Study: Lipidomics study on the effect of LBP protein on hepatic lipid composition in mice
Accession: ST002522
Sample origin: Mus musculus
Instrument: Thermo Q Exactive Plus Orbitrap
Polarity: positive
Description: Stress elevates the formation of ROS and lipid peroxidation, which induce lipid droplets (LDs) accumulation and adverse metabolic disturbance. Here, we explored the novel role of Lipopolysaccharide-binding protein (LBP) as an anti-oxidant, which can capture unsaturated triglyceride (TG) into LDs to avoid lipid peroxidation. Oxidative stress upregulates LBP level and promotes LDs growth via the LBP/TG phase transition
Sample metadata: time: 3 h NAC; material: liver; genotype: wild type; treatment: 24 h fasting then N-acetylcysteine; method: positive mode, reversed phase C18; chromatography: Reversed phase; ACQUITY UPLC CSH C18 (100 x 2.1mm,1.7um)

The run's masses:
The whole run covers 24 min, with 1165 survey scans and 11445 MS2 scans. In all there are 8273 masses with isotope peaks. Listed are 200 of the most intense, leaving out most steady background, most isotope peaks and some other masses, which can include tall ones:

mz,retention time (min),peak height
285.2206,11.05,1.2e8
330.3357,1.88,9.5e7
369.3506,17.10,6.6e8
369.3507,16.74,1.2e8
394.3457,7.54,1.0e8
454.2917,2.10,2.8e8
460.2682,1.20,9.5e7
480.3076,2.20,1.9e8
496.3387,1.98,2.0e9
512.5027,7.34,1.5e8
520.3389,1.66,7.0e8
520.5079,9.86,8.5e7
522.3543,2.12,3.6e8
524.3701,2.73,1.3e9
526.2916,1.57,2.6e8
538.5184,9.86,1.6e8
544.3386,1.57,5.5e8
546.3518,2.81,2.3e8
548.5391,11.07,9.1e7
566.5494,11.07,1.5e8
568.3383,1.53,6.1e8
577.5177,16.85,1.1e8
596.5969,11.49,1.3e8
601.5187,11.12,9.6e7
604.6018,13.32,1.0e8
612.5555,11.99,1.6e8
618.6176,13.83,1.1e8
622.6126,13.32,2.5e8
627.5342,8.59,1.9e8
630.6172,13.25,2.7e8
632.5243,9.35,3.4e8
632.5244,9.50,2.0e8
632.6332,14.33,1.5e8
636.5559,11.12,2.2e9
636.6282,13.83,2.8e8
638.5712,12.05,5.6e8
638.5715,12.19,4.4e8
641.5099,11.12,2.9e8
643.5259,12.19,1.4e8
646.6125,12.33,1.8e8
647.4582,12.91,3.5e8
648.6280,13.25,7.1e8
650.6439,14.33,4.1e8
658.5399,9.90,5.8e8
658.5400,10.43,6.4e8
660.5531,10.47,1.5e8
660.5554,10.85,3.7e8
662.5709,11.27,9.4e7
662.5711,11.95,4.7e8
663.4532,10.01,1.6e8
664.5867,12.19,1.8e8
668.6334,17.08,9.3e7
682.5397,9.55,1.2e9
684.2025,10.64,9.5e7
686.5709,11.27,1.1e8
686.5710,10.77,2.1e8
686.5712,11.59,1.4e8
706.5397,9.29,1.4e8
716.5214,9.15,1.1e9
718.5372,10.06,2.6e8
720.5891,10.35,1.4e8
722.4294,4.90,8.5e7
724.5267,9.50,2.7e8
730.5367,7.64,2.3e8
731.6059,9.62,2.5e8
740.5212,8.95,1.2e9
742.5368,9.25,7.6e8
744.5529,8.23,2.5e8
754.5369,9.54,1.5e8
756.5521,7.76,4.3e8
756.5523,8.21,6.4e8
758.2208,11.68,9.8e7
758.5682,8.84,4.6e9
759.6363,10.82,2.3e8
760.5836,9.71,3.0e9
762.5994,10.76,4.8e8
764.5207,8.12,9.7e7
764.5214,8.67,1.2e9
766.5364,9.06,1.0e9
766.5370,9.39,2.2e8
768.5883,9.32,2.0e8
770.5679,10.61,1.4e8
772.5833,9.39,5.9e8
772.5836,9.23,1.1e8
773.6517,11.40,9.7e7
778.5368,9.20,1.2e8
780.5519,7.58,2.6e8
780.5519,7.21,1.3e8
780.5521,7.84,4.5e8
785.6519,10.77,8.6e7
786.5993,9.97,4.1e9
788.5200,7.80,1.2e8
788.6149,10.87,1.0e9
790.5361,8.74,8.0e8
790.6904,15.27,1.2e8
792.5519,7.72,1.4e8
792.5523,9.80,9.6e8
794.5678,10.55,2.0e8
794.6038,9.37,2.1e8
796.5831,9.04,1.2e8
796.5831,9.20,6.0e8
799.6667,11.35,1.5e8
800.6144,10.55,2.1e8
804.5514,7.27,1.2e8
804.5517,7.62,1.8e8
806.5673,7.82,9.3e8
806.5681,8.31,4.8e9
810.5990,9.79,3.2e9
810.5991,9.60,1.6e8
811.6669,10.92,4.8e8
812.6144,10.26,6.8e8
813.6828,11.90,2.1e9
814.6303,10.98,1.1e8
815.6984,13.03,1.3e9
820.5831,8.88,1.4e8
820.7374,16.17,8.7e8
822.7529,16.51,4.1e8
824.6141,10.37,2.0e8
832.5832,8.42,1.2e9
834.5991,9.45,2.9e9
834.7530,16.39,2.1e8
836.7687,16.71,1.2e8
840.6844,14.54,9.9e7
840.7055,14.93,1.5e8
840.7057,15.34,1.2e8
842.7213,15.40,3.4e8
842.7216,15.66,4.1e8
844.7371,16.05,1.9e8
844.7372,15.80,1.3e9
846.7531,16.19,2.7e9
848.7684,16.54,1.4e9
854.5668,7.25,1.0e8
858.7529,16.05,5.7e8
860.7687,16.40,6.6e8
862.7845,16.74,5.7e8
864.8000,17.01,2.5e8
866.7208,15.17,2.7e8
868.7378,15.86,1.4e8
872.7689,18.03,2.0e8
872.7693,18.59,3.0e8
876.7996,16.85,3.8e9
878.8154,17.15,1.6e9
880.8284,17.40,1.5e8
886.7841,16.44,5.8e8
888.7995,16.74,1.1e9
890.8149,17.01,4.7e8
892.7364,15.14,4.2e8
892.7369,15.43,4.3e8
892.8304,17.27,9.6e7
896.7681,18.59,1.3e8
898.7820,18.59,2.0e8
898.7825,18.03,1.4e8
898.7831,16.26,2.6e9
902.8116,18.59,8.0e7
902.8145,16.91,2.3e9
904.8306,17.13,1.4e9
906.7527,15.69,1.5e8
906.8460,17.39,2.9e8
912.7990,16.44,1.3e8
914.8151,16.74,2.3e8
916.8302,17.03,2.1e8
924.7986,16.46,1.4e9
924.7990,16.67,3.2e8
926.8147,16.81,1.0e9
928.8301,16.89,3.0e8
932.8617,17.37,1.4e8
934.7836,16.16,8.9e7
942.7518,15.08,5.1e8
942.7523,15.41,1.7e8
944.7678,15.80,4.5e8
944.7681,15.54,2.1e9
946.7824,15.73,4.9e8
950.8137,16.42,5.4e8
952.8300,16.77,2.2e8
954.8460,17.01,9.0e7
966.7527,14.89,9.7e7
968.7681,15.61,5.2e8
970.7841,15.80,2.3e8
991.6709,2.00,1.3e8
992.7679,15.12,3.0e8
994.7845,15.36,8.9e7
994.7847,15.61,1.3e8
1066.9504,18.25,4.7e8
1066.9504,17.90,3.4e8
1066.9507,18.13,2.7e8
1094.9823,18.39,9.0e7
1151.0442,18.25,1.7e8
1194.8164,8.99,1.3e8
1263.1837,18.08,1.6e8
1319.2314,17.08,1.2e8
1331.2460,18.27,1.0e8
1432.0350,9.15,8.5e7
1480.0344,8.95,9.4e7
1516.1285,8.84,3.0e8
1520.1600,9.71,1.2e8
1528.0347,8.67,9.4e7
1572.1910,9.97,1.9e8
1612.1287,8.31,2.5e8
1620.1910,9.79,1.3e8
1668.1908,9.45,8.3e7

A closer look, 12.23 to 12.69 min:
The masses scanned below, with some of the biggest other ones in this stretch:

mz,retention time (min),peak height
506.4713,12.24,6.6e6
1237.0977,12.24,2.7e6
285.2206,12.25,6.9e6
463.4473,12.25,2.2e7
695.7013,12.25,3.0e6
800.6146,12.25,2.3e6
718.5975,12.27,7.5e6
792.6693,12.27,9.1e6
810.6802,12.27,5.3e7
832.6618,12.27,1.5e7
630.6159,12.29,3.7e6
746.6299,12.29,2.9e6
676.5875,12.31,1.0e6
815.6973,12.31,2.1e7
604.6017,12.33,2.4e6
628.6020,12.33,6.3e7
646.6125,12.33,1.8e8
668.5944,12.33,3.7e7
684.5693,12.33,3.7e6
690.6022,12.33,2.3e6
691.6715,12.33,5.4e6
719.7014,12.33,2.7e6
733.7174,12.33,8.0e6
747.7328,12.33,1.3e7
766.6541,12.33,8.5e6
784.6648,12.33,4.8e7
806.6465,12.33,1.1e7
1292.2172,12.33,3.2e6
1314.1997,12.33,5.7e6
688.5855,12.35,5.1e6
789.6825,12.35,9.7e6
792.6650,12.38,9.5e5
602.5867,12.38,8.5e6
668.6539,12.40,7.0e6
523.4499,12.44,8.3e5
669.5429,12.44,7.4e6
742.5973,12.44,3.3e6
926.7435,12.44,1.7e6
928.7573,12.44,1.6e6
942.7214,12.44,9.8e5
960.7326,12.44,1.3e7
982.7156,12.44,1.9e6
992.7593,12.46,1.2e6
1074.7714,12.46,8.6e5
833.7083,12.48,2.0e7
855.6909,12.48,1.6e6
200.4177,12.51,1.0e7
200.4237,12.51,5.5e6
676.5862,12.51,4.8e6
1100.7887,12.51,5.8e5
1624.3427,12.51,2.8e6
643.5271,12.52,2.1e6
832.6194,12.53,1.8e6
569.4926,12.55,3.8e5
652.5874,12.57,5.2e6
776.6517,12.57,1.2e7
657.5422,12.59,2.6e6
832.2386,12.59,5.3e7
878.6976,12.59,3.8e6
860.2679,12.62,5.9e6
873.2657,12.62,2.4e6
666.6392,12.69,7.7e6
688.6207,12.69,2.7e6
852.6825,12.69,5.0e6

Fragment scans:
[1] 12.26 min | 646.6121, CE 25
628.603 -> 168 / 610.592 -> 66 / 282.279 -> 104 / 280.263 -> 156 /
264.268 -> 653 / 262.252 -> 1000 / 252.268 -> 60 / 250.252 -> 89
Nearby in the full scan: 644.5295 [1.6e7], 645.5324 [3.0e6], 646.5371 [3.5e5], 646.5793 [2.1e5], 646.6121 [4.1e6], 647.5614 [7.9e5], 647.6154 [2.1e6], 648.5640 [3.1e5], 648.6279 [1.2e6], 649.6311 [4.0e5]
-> Fragments are those of a ceramide. Mass fits Cer 42:3;O2, C42H79NO3, as [M+H]+.
Peaks:
628.603: C42H78NO2+
610.592: C42H76NO+
282.279: C18H36NO+
262.252: C18H32N+
250.252: C17H32N+

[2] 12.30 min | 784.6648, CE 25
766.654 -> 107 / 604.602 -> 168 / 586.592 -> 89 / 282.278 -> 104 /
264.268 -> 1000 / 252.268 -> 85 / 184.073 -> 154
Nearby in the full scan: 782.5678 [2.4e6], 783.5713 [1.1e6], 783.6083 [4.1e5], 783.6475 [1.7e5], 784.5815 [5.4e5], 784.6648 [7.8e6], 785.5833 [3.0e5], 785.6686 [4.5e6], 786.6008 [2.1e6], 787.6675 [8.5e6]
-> HexCer 18:1;O2/22:0, C46H89NO8, [M+H]+; hexosylceramide by its class-specific fragments.
Peaks:
766.654: C46H88NO7+
604.602: C40H78NO2+
586.592: C40H76NO+
264.268: C18H34N+
252.268: C17H34N+

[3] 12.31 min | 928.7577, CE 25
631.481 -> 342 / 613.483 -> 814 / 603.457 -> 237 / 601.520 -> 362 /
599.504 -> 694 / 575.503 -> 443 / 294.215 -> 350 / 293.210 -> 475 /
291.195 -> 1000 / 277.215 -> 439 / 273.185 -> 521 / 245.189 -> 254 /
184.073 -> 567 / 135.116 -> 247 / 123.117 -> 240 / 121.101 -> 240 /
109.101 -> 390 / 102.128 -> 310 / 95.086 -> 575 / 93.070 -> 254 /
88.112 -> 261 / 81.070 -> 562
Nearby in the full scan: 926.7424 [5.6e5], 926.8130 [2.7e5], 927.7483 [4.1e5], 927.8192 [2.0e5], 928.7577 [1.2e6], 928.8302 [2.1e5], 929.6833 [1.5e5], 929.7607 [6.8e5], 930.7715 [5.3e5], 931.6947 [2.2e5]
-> Small ions: 135.116 C10H15+, 123.117 C9H15+, 121.101 C9H13+, 109.101 C8H13+, 102.128 C6H16N+, 95.086 C7H11+, 93.070 C7H9+, 88.112 C5H14N+, 81.070 C6H9+. No confident formula. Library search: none.

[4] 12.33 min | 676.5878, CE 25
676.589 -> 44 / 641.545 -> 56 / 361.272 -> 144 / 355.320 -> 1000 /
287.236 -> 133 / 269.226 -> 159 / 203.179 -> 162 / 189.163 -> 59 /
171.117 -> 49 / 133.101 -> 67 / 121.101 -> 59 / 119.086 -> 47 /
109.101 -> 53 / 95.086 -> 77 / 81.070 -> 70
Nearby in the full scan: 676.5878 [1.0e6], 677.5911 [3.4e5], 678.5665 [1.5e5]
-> Likely formula C42H74O5 ([M+NH4]+, ion C42H78NO5+).
Peaks:
676.589: C42H78NO5+ precursor
355.320: C22H43O3+
189.163: C14H21+
171.117: C13H15+
133.101: C10H13+
121.101: C9H13+
119.086: C9H11+
109.101: C8H13+
95.086: C7H11+
81.070: C6H9+

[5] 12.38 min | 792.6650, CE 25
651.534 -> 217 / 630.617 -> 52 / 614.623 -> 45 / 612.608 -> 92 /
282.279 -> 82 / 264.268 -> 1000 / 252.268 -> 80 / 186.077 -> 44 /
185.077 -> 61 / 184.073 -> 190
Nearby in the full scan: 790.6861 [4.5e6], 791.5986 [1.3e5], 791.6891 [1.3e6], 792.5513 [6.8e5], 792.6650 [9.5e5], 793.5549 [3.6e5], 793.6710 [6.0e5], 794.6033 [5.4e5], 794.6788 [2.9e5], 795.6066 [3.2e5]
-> Tentatively the lipid HexCer 42:2;O2 (C48H91NO8, [M+H-H2O]+).
Peaks:
630.617: C42H80NO2+
614.623: C42H80NO+
612.608: C42H78NO+
282.279: C18H36NO+
264.268: C18H34N+

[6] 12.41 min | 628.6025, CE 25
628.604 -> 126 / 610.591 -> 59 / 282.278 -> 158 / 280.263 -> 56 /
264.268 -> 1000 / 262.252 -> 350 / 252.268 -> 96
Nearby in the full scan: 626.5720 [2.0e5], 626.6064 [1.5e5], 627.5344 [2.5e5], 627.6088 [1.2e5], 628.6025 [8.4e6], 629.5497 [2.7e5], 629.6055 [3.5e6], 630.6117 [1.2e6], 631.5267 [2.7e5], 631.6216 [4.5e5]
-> Elutes with scan 1, and together they fit one molecule, C42H79NO3, as [M+H]+ there and [M+H-H2O]+ here. The ion is then C42H78NO2+.

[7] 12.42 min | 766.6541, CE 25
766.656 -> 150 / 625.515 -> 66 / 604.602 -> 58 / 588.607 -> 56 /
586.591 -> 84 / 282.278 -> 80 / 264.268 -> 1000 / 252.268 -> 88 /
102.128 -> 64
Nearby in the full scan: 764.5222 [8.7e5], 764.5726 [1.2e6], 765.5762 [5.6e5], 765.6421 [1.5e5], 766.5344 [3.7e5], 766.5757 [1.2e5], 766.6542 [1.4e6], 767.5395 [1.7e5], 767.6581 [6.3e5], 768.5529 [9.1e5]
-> Appears at about the same time as scan 2, and together they fit one molecule, C46H89NO8, as [M+H]+ there and [M+H-H2O]+ here. So this ion is probably C46H88NO7+.

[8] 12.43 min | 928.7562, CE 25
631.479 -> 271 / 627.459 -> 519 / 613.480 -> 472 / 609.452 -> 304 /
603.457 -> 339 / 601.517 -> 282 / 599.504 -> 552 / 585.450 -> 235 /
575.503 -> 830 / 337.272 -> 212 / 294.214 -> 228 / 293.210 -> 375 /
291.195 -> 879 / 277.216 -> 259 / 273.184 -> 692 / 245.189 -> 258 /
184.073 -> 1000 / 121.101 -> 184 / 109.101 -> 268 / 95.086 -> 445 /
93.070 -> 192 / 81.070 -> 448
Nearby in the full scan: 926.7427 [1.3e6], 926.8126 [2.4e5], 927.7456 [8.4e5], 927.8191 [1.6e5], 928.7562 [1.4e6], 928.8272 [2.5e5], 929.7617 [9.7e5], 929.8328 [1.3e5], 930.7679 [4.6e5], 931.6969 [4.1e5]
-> Small ions: 121.101 C9H13+, 109.101 C8H13+, 95.086 C7H11+, 93.070 C7H9+, 81.070 C6H9+. No confident formula. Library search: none.

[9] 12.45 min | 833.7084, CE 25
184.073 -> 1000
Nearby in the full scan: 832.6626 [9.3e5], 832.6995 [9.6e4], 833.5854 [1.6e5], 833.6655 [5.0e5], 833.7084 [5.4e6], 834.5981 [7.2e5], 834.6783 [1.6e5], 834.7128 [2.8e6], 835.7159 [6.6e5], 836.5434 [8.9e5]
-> Probably SM 42:0;O3, C47H97N2O7P, as [M+H]+.
Peaks:
184.073: C5H15NO4P+

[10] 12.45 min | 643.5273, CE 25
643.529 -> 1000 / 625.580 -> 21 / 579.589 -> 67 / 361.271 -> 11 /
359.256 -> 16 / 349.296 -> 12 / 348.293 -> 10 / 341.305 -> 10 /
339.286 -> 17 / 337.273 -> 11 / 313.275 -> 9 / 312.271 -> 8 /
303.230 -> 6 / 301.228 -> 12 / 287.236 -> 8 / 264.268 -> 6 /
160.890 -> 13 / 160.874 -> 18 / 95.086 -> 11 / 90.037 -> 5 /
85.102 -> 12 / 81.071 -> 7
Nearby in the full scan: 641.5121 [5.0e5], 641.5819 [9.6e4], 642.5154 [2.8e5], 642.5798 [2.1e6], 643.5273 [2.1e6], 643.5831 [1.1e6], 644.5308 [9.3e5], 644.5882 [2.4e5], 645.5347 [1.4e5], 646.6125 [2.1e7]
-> Composition C39H72NaO5+; not identified further. A better scan would help confirm this.

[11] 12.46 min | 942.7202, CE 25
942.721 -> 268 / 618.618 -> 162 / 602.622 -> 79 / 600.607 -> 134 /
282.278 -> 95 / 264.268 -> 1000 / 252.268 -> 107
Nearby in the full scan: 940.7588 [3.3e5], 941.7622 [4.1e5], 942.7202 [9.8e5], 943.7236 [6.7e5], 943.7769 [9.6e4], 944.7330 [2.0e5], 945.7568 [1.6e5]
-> Probably Hex2Cer 41:1;O2, C53H101NO13, as [M+H-H2O]+.
Peaks:
942.721: C53H100NO12+ precursor
618.618: C41H80NO2+
602.622: C41H80NO+
600.607: C41H78NO+
282.278: C18H36NO+
264.268: C18H34N+

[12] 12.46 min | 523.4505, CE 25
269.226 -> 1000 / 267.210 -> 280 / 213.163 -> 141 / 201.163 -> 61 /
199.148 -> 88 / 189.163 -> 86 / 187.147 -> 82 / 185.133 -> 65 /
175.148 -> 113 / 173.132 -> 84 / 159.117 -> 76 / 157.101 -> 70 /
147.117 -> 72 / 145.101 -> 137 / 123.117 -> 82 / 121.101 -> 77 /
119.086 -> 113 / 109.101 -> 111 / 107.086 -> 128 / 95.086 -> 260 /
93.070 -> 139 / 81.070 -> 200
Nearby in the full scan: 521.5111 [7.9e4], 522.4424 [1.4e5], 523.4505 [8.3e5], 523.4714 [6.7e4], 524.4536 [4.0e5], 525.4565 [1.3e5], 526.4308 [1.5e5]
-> Small ions: 159.117 C12H15+, 157.101 C12H13+, 147.117 C11H15+, 145.101 C11H13+, 123.117 C9H15+, 121.101 C9H13+, 119.086 C9H11+, 109.101 C8H13+, 107.086 C8H11+, 95.086 C7H11+, 93.070 C7H9+, 81.070 C6H9+. No confident formula. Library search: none.

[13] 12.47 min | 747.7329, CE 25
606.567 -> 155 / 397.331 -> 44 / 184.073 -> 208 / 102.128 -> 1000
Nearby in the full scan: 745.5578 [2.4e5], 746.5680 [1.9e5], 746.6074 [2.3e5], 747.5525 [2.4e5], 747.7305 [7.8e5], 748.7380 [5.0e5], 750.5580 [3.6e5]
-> Small ions: 102.128 C6H16N+. Formula candidates: C48H95N2O3+ 0.29. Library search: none.

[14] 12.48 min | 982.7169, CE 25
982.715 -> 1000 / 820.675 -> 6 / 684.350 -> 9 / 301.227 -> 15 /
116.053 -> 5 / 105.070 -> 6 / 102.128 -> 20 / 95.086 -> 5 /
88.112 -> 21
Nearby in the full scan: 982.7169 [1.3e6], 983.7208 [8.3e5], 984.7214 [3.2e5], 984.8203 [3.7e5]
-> Probably Hex2Cer 41:1;O2, C53H101NO13, as [M+Na]+. Another ion of the same compound would help confirm this.
Peaks:
982.715: C53H101NNaO13+ precursor
105.070: C8H9+
102.128: C6H16N+
95.086: C7H11+
88.112: C5H14N+

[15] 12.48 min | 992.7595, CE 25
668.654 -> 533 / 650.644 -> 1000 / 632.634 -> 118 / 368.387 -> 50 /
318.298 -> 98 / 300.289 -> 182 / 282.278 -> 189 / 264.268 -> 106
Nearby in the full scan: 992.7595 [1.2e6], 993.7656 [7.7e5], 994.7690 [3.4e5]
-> Likely formula C54H105NO14 ([M+H]+, ion C54H106NO14+).
Peaks:
668.654: C42H86NO4+
650.644: C42H84NO3+
632.634: C42H82NO2+
264.268: C18H34N+

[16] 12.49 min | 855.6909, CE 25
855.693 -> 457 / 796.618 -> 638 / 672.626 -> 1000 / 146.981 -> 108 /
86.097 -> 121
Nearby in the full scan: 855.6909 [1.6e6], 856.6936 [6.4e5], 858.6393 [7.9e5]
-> Elutes with scan 9, and together they fit one molecule, C47H97N2O7P, as [M+H]+ there and [M+Na]+ here. Probably SM 42:0;O3, C47H97N2O7P, as [M+Na]+. Another ion of the same compound would help confirm this.
Peaks:
855.693: C47H97N2NaO7P+ precursor
796.618: C44H88NNaO7P+
672.626: C42H83NNaO3+
86.097: C5H12N+

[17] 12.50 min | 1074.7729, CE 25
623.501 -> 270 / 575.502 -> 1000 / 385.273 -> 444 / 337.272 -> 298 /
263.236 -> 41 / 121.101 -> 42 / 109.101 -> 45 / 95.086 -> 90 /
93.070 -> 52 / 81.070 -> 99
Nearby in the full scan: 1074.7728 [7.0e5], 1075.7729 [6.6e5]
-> Small ions: 95.086 C7H11+, 93.070 C7H9+, 81.070 C6H9+. No confident formula. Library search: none.

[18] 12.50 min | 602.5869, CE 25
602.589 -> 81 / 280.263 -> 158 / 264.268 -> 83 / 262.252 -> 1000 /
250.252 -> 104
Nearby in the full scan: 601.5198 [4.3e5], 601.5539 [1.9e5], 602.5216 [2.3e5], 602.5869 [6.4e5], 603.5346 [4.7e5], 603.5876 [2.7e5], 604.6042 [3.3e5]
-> Composition C40H76NO2+; not identified further.

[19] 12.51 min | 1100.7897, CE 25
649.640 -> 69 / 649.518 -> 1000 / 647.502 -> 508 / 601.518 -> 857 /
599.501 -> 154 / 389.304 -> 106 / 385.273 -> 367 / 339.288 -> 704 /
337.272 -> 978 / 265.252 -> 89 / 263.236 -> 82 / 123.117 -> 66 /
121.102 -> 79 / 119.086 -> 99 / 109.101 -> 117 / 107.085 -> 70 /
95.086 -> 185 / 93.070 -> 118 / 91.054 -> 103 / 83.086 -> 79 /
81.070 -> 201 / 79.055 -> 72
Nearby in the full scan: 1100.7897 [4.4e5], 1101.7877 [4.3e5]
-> Small ions: 123.117 C9H15+, 121.102 C9H13+, 119.086 C9H11+, 109.101 C8H13+, 107.085 C8H11+, 95.086 C7H11+, 93.070 C7H9+, 91.054 C7H7+, 83.086 C6H11+, 81.070 C6H9+, 79.055 C6H7+. No confident formula. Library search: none.

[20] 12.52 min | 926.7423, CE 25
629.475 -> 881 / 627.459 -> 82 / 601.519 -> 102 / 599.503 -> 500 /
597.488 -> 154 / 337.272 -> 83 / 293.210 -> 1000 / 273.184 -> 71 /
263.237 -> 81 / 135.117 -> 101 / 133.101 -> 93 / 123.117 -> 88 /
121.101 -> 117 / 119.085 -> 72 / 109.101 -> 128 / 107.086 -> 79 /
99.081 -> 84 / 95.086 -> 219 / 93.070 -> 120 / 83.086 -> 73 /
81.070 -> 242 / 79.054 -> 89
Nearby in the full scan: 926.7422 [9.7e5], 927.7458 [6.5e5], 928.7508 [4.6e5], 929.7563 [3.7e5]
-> Ion formula probably C57H100NO8+.

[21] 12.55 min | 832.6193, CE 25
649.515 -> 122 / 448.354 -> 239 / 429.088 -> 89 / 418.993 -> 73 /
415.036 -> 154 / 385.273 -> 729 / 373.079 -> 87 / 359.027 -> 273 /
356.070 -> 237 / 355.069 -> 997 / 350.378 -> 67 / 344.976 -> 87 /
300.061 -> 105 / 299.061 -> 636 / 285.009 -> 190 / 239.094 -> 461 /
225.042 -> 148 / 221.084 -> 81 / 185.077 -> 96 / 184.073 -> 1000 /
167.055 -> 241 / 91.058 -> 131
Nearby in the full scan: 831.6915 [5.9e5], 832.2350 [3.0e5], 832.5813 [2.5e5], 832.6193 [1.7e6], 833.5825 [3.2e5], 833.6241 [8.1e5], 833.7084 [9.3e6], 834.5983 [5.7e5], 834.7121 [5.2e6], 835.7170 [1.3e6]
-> Composition C49H87NO7P+; not identified further.

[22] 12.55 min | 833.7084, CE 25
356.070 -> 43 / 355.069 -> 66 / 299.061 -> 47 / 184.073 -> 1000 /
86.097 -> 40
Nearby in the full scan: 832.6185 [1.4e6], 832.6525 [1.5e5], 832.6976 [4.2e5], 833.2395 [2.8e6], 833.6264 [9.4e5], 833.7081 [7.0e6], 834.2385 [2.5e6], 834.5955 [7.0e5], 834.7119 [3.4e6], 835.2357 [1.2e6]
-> Probably SM 42:0;O3, C47H97N2O7P, as [M+H]+. A better scan would help confirm this.
Peaks:
184.073: C5H15NO4P+
86.097: C5H12N+

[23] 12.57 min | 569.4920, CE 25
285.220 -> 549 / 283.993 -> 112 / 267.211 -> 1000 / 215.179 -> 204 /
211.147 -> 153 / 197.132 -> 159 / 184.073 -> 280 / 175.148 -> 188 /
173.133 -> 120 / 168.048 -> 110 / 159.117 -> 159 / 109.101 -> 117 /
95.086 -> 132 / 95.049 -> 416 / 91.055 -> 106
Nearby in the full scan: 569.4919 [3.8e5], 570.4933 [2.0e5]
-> Small ions: 173.133 C13H17+, 159.117 C12H15+, 109.101 C8H13+, 95.086 C7H11+, 95.049 C6H7O+, 91.055 C7H7+. No confident formula. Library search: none.

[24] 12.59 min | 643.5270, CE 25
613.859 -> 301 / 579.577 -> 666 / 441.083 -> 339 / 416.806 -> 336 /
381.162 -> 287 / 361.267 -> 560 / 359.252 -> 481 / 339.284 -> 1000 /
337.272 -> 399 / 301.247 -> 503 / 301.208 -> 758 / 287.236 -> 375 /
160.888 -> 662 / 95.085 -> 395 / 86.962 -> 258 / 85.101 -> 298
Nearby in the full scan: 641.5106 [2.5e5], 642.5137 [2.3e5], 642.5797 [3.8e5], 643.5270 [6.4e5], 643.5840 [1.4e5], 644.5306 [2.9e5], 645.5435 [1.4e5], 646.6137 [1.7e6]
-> Composition C39H72NaO5+; not identified further. A better scan would help confirm this.

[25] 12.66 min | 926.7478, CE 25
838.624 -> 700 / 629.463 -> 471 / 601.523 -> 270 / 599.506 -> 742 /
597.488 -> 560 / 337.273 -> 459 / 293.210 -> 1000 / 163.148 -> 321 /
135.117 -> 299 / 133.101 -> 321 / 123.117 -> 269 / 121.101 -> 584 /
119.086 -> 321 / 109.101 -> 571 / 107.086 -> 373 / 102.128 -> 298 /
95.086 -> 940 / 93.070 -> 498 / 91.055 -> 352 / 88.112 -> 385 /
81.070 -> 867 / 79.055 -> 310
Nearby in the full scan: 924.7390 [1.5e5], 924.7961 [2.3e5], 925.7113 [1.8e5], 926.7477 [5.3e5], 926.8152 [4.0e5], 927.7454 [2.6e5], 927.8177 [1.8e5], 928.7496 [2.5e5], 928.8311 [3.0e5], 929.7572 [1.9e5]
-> Ion formula probably C57H100NO8+. A better scan would help confirm this.
Peaks:
599.506: C39H67O4+
597.488: C39H65O4+
337.273: C21H37O3+
293.210: C18H29O3+
163.148: C12H19+
135.117: C10H15+
133.101: C10H13+
123.117: C9H15+
121.101: C9H13+
119.086: C9H11+
109.101: C8H13+
107.086: C8H11+
95.086: C7H11+
93.070: C7H9+
91.055: C7H7+
81.070: C6H9+
79.055: C6H7+

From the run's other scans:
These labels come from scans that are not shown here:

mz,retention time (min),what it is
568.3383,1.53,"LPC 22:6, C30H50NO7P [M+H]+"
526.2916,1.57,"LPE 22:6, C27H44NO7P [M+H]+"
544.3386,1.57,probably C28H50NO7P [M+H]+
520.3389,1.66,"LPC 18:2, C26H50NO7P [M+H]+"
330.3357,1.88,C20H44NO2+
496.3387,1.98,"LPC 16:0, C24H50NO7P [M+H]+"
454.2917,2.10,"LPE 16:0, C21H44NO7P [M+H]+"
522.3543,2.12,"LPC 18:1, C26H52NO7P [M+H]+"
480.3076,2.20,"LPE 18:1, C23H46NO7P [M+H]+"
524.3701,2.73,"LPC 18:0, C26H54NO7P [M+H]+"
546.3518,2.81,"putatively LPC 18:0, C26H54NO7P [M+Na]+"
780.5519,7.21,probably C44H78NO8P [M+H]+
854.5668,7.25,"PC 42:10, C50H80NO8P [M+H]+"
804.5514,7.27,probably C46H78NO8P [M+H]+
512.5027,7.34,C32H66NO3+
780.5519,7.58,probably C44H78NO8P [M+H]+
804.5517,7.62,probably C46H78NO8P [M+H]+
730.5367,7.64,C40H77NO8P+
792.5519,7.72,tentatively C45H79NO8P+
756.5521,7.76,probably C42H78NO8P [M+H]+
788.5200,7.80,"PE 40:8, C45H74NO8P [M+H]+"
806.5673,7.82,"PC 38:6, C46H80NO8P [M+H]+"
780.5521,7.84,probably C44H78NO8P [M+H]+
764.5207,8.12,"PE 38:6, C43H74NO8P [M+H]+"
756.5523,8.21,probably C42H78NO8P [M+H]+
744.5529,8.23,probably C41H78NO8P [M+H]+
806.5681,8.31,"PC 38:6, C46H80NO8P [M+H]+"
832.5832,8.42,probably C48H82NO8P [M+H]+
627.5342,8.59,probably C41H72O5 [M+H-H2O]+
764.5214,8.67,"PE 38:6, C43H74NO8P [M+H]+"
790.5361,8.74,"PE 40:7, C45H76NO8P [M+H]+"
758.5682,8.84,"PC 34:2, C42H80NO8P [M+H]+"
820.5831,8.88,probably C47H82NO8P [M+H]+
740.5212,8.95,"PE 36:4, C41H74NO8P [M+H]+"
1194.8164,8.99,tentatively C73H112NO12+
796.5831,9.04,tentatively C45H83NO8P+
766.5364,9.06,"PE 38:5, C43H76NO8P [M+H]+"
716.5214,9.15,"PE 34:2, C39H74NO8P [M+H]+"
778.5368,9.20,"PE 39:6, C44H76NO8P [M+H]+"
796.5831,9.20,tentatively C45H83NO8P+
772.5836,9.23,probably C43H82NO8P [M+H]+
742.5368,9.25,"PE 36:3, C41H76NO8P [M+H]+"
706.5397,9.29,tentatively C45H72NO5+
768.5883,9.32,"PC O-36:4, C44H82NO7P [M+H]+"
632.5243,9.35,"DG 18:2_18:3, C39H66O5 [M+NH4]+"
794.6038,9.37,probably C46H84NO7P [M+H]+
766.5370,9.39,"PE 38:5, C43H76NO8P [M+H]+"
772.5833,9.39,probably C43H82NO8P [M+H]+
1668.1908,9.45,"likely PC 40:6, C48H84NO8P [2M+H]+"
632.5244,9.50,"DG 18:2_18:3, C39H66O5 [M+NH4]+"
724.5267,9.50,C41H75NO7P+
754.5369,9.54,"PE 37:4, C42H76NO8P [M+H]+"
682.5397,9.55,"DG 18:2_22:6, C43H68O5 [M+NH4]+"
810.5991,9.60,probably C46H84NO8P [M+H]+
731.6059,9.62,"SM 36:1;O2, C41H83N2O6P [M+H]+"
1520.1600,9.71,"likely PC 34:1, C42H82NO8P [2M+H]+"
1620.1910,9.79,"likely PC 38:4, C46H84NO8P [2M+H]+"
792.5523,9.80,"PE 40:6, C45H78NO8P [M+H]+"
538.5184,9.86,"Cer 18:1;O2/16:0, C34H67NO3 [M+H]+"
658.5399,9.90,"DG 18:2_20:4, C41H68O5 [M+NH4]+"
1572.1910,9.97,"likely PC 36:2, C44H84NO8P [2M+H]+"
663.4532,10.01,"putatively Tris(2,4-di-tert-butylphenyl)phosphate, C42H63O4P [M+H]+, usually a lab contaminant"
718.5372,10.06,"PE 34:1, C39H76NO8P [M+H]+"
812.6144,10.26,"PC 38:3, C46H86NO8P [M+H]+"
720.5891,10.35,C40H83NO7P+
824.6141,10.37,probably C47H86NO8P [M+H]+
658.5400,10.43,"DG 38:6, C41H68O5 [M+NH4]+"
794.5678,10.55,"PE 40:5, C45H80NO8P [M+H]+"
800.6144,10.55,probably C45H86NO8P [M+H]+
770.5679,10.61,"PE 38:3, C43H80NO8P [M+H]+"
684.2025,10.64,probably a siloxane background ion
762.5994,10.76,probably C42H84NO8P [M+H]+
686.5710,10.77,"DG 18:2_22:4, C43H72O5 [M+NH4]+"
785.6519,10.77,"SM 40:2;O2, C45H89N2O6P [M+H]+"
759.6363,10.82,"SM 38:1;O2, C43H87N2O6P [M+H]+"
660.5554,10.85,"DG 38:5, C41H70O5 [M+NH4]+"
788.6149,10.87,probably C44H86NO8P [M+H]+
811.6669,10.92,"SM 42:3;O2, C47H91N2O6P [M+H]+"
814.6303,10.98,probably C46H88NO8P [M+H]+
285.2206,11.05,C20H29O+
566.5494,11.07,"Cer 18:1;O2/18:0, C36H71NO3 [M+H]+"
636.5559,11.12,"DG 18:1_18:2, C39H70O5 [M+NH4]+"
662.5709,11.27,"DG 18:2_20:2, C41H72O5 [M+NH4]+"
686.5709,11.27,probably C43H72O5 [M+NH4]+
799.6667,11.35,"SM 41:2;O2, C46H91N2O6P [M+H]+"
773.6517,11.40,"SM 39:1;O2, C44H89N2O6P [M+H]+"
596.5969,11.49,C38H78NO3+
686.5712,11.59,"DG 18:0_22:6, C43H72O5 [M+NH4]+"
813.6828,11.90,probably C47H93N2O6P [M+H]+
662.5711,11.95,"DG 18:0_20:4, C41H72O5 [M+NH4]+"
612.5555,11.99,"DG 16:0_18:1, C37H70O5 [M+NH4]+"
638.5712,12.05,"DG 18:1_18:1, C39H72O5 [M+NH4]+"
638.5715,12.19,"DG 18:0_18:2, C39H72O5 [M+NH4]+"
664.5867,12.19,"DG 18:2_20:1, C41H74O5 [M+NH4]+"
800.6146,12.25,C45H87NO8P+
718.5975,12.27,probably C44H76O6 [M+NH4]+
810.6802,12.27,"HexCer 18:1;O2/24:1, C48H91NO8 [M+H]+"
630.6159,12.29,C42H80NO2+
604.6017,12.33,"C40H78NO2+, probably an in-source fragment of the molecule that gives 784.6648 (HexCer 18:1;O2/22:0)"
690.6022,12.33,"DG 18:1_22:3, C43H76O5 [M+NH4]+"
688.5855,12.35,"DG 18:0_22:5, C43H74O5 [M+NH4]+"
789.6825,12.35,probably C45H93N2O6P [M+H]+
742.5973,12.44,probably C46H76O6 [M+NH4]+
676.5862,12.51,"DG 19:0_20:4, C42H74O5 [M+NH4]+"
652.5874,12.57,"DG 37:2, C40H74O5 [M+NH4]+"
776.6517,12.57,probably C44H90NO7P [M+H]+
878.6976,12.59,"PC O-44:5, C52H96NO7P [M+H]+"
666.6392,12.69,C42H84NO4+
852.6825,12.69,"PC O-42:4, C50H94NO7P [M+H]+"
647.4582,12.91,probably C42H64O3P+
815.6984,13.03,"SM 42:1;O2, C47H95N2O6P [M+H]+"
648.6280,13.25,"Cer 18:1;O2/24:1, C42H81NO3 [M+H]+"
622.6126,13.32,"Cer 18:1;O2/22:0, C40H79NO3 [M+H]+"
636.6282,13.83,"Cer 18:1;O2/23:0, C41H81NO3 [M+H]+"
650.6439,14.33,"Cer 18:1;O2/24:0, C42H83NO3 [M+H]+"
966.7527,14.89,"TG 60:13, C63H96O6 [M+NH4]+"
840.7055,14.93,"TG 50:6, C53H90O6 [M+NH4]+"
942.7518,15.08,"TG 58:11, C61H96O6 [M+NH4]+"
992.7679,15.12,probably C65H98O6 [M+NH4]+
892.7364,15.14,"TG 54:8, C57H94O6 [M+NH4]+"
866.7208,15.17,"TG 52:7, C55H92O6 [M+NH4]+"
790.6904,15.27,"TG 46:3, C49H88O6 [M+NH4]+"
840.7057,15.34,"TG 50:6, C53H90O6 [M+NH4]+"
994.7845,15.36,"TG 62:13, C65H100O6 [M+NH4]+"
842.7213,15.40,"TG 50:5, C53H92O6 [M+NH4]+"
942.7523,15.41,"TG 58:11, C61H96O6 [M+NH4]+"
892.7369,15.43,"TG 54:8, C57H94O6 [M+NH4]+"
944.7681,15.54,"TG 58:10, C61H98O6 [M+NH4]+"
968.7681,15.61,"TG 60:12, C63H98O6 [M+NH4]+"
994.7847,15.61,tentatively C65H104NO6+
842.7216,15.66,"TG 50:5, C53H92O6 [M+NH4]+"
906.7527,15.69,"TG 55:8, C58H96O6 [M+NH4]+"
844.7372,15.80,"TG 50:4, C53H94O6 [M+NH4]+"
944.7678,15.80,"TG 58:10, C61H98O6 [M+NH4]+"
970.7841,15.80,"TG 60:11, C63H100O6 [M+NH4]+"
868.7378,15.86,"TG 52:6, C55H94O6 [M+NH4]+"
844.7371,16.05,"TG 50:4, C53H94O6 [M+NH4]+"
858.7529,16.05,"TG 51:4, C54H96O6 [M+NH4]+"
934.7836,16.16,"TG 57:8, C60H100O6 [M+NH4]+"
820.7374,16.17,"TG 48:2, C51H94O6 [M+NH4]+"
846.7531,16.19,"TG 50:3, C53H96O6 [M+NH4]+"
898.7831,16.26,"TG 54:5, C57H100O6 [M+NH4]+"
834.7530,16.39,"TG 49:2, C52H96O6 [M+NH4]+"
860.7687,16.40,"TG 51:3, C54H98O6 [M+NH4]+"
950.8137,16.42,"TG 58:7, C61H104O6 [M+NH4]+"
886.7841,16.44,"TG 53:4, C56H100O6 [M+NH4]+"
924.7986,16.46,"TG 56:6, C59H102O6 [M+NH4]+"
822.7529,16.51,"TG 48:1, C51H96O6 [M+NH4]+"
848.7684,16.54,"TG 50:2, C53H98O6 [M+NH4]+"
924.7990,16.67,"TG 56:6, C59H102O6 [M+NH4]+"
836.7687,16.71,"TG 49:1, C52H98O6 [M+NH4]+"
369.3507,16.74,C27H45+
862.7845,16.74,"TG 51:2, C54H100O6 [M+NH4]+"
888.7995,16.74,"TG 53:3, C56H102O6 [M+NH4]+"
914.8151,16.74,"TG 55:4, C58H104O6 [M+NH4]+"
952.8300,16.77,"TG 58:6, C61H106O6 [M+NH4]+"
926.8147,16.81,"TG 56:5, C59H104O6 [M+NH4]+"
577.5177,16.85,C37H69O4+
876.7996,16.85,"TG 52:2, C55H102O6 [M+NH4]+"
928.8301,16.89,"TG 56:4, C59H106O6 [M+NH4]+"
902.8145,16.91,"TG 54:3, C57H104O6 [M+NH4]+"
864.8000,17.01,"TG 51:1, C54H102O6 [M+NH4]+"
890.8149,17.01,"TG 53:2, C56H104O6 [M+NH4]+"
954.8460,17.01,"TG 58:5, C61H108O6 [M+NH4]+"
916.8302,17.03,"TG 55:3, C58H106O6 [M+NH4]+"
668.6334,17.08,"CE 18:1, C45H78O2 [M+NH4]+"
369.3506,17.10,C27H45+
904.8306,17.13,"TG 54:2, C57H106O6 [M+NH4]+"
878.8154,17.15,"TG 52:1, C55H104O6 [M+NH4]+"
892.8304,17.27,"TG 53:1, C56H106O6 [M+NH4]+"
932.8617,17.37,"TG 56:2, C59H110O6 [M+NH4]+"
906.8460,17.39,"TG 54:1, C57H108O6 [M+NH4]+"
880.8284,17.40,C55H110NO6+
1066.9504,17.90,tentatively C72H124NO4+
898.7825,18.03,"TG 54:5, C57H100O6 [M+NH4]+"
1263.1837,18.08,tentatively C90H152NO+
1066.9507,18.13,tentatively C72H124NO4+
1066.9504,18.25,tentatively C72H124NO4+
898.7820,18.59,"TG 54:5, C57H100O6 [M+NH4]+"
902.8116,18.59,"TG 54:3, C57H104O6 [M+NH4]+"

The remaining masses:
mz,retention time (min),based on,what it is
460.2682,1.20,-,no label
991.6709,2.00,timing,probably [2M+H]+ of the molecule that gives 496.3387 (LPC 16:0)
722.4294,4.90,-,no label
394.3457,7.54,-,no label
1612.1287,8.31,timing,probably [2M+H]+ of the molecule that gives 806.5681 (PC 38:6)
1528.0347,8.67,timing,probably [2M+H]+ of the molecule that gives 764.5214 (PE 38:6)
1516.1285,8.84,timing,probably [2M+H]+ of the molecule that gives 758.5682 (PC 34:2)
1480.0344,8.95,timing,probably [2M+H]+ of the molecule that gives 740.5212 (PE 36:4)
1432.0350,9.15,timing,probably [2M+H]+ of the molecule that gives 716.5214 (PE 34:2)
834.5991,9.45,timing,probably [M+H]+ of the molecule that gives 1668.1908 (likely PC 40:6)
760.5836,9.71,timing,probably [M+H]+ of the molecule that gives 1520.1600 (likely PC 34:1)
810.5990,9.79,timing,probably [M+H]+ of the molecule that gives 1620.1910 (likely PC 38:4)
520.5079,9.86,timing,probably [M+H-H2O]+ of the molecule that gives 538.5184 (Cer 18:1;O2/16:0)
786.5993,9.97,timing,probably [M+H]+ of the molecule that gives 1572.1910 (likely PC 36:2)
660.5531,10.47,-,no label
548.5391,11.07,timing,probably [M+H-H2O]+ of the molecule that gives 566.5494 (Cer 18:1;O2/18:0)
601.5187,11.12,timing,probably [M+H-H2O]+ of the molecule that gives 636.5559 (DG 18:1_18:2)
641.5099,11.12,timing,probably [M+Na]+ of the molecule that gives 636.5559 (DG 18:1_18:2)
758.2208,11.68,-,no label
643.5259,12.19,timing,probably [M+Na]+ of the molecule that gives 638.5715 (DG 18:0_18:2)
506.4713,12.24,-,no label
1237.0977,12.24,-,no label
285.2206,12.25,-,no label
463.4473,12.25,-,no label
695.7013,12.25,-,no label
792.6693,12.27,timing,probably [M+H-H2O]+ of the molecule that gives 810.6802 (HexCer 18:1;O2/24:1)
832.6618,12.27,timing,probably [M+Na]+ of the molecule that gives 810.6802 (HexCer 18:1;O2/24:1)
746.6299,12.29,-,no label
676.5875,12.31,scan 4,probably C42H74O5 [M+NH4]+
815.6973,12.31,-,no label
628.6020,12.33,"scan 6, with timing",probably [M+H-H2O]+ of the molecule that gives 646.6125 (Cer 42:3;O2)
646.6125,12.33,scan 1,"Cer 42:3;O2, C42H79NO3 [M+H]+"
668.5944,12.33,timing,probably [M+Na]+ of the molecule that gives 646.6125 (Cer 42:3;O2)
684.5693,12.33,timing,probably [M+K]+ of the molecule that gives 646.6125 (Cer 42:3;O2)
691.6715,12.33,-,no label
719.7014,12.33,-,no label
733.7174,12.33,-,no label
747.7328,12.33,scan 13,no label
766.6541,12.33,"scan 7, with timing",probably [M+H-H2O]+ of the molecule that gives 784.6648 (HexCer 18:1;O2/22:0)
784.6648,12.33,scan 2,"HexCer 18:1;O2/22:0, C46H89NO8 [M+H]+"
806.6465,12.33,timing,probably [M+Na]+ of the molecule that gives 784.6648 (HexCer 18:1;O2/22:0)
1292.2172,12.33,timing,probably [2M+H]+ of the molecule that gives 646.6125 (Cer 42:3;O2)
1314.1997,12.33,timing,probably [2M+Na]+ of the molecule that gives 646.6125 (Cer 42:3;O2)
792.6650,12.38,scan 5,"tentatively HexCer 42:2;O2, C48H91NO8 [M+H-H2O]+"
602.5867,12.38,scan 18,probably C40H76NO2+
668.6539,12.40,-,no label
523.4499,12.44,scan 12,no label
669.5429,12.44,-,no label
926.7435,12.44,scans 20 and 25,tentatively C57H100NO8+
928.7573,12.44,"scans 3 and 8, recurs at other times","no label (perhaps background, or a peak's tail)"
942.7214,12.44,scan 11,"likely Hex2Cer 41:1;O2, C53H101NO13 [M+H-H2O]+"
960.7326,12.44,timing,probably [M+H]+ of the molecule that gives 982.7156 (likely Hex2Cer 41:1;O2)
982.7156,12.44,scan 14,"likely Hex2Cer 41:1;O2, C53H101NO13 [M+Na]+"
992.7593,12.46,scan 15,probably C54H105NO14 [M+H]+
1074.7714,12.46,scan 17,no label
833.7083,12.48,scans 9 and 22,"likely SM 42:0;O3, C47H97N2O7P [M+H]+"
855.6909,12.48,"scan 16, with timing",probably [M+Na]+ of the molecule that gives 833.7083 (likely SM 42:0;O3)
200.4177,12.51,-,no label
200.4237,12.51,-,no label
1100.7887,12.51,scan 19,no label
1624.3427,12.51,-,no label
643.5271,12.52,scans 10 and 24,probably C39H72NaO5+
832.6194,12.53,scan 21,probably C49H87NO7P+
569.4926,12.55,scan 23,no label
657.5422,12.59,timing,probably [M+Na]+ of the molecule that gives 652.5874 (DG 37:2)
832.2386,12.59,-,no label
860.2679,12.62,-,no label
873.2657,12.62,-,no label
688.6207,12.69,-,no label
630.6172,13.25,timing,probably [M+H-H2O]+ of the molecule that gives 648.6280 (Cer 18:1;O2/24:1)
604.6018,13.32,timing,probably [M+H-H2O]+ of the molecule that gives 622.6126 (Cer 18:1;O2/22:0)
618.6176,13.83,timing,probably [M+H-H2O]+ of the molecule that gives 636.6282 (Cer 18:1;O2/23:0)
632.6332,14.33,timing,probably [M+H-H2O]+ of the molecule that gives 650.6439 (Cer 18:1;O2/24:0)
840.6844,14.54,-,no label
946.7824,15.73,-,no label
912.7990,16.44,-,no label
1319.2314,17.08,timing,probably [2M+NH4]+ of the molecule that gives 668.6334 (CE 18:1)
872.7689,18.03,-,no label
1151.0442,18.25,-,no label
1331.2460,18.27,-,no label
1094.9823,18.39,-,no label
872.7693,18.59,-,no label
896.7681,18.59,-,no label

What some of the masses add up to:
- At 1.98 min, 2 masses probably come from one molecule, LPC 16:0 (C24H50NO7P): 496.3387 [M+H]+ and 991.6709 [2M+H]+.
- At 8.31 min, 2 masses probably come from one molecule, PC 38:6 (C46H80NO8P): 806.5681 [M+H]+ and 1612.1287 [2M+H]+.
- At 8.67 min, 2 masses probably come from one molecule, PE 38:6 (C43H74NO8P): 764.5214 [M+H]+ and 1528.0347 [2M+H]+.
- At 8.84 min, 2 masses probably come from one molecule, PC 34:2 (C42H80NO8P): 758.5682 [M+H]+ and 1516.1285 [2M+H]+.
- At 8.95 min, 2 masses probably come from one molecule, PE 36:4 (C41H74NO8P): 740.5212 [M+H]+ and 1480.0344 [2M+H]+.
- At 9.15 min, 2 masses probably come from one molecule, PE 34:2 (C39H74NO8P): 716.5214 [M+H]+ and 1432.0350 [2M+H]+.
- At 9.45 min, 2 masses probably come from one molecule, likely PC 40:6 (C48H84NO8P): 1668.1908 [2M+H]+ and 834.5991 [M+H]+.
- At 9.71 min, 2 masses probably come from one molecule, likely PC 34:1 (C42H82NO8P): 1520.1600 [2M+H]+ and 760.5836 [M+H]+.
- At 9.79 min, 2 masses probably come from one molecule, likely PC 38:4 (C46H84NO8P): 1620.1910 [2M+H]+ and 810.5990 [M+H]+.
- At 9.86 min, 2 masses probably come from one molecule, Cer 18:1;O2/16:0 (C34H67NO3): 538.5184 [M+H]+ and 520.5079 [M+H-H2O]+.
- At 9.97 min, 2 masses probably come from one molecule, likely PC 36:2 (C44H84NO8P): 1572.1910 [2M+H]+ and 786.5993 [M+H]+.
- At 11.07 min, 2 masses probably come from one molecule, Cer 18:1;O2/18:0 (C36H71NO3): 566.5494 [M+H]+ and 548.5391 [M+H-H2O]+.
- At 11.12 min, 3 masses probably come from one molecule, DG 18:1_18:2 (C39H70O5): 636.5559 [M+NH4]+, 641.5099 [M+Na]+ and 601.5187 [M+H-H2O]+.
- At 12.19 min, 2 masses probably come from one molecule, DG 18:0_18:2 (C39H72O5): 638.5715 [M+NH4]+ and 643.5259 [M+Na]+.
- At 12.27 min, 3 masses probably come from one molecule, HexCer 18:1;O2/24:1 (C48H91NO8): 810.6802 [M+H]+, 832.6618 [M+Na]+ and 792.6693 [M+H-H2O]+.
- At 12.33 min, 6 masses probably come from one molecule, Cer 42:3;O2 (C42H79NO3): 646.6125 [M+H]+, 668.5944 [M+Na]+, 684.5693 [M+K]+, 628.6020 [M+H-H2O]+, 1292.2172 [2M+H]+ and 1314.1997 [2M+Na]+.
- At 12.33 min, 4 masses probably come from one molecule, HexCer 18:1;O2/22:0 (C46H89NO8): 784.6648 [M+H]+, 806.6465 [M+Na]+, 766.6541 [M+H-H2O]+ and 604.6017 fragment.
- At 12.44 min, 2 masses probably come from one molecule, likely Hex2Cer 41:1;O2 (C53H101NO13): 982.7156 [M+Na]+ and 960.7326 [M+H]+.
- At 12.48 min, 2 masses probably come from one molecule, likely SM 42:0;O3 (C47H97N2O7P): 833.7083 [M+H]+ and 855.6909 [M+Na]+.
- At 12.57 min, 2 masses probably come from one molecule, DG 37:2 (C40H74O5): 652.5874 [M+NH4]+ and 657.5422 [M+Na]+.
- At 13.25 min, 2 masses probably come from one molecule, Cer 18:1;O2/24:1 (C42H81NO3): 648.6280 [M+H]+ and 630.6172 [M+H-H2O]+.
- At 13.32 min, 2 masses probably come from one molecule, Cer 18:1;O2/22:0 (C40H79NO3): 622.6126 [M+H]+ and 604.6018 [M+H-H2O]+.
- At 13.83 min, 2 masses probably come from one molecule, Cer 18:1;O2/23:0 (C41H81NO3): 636.6282 [M+H]+ and 618.6176 [M+H-H2O]+.
- At 14.33 min, 2 masses probably come from one molecule, Cer 18:1;O2/24:0 (C42H83NO3): 650.6439 [M+H]+ and 632.6332 [M+H-H2O]+.
- At 17.08 min, 2 masses probably come from one molecule, CE 18:1 (C45H78O2): 668.6334 [M+NH4]+ and 1319.2314 [2M+NH4]+.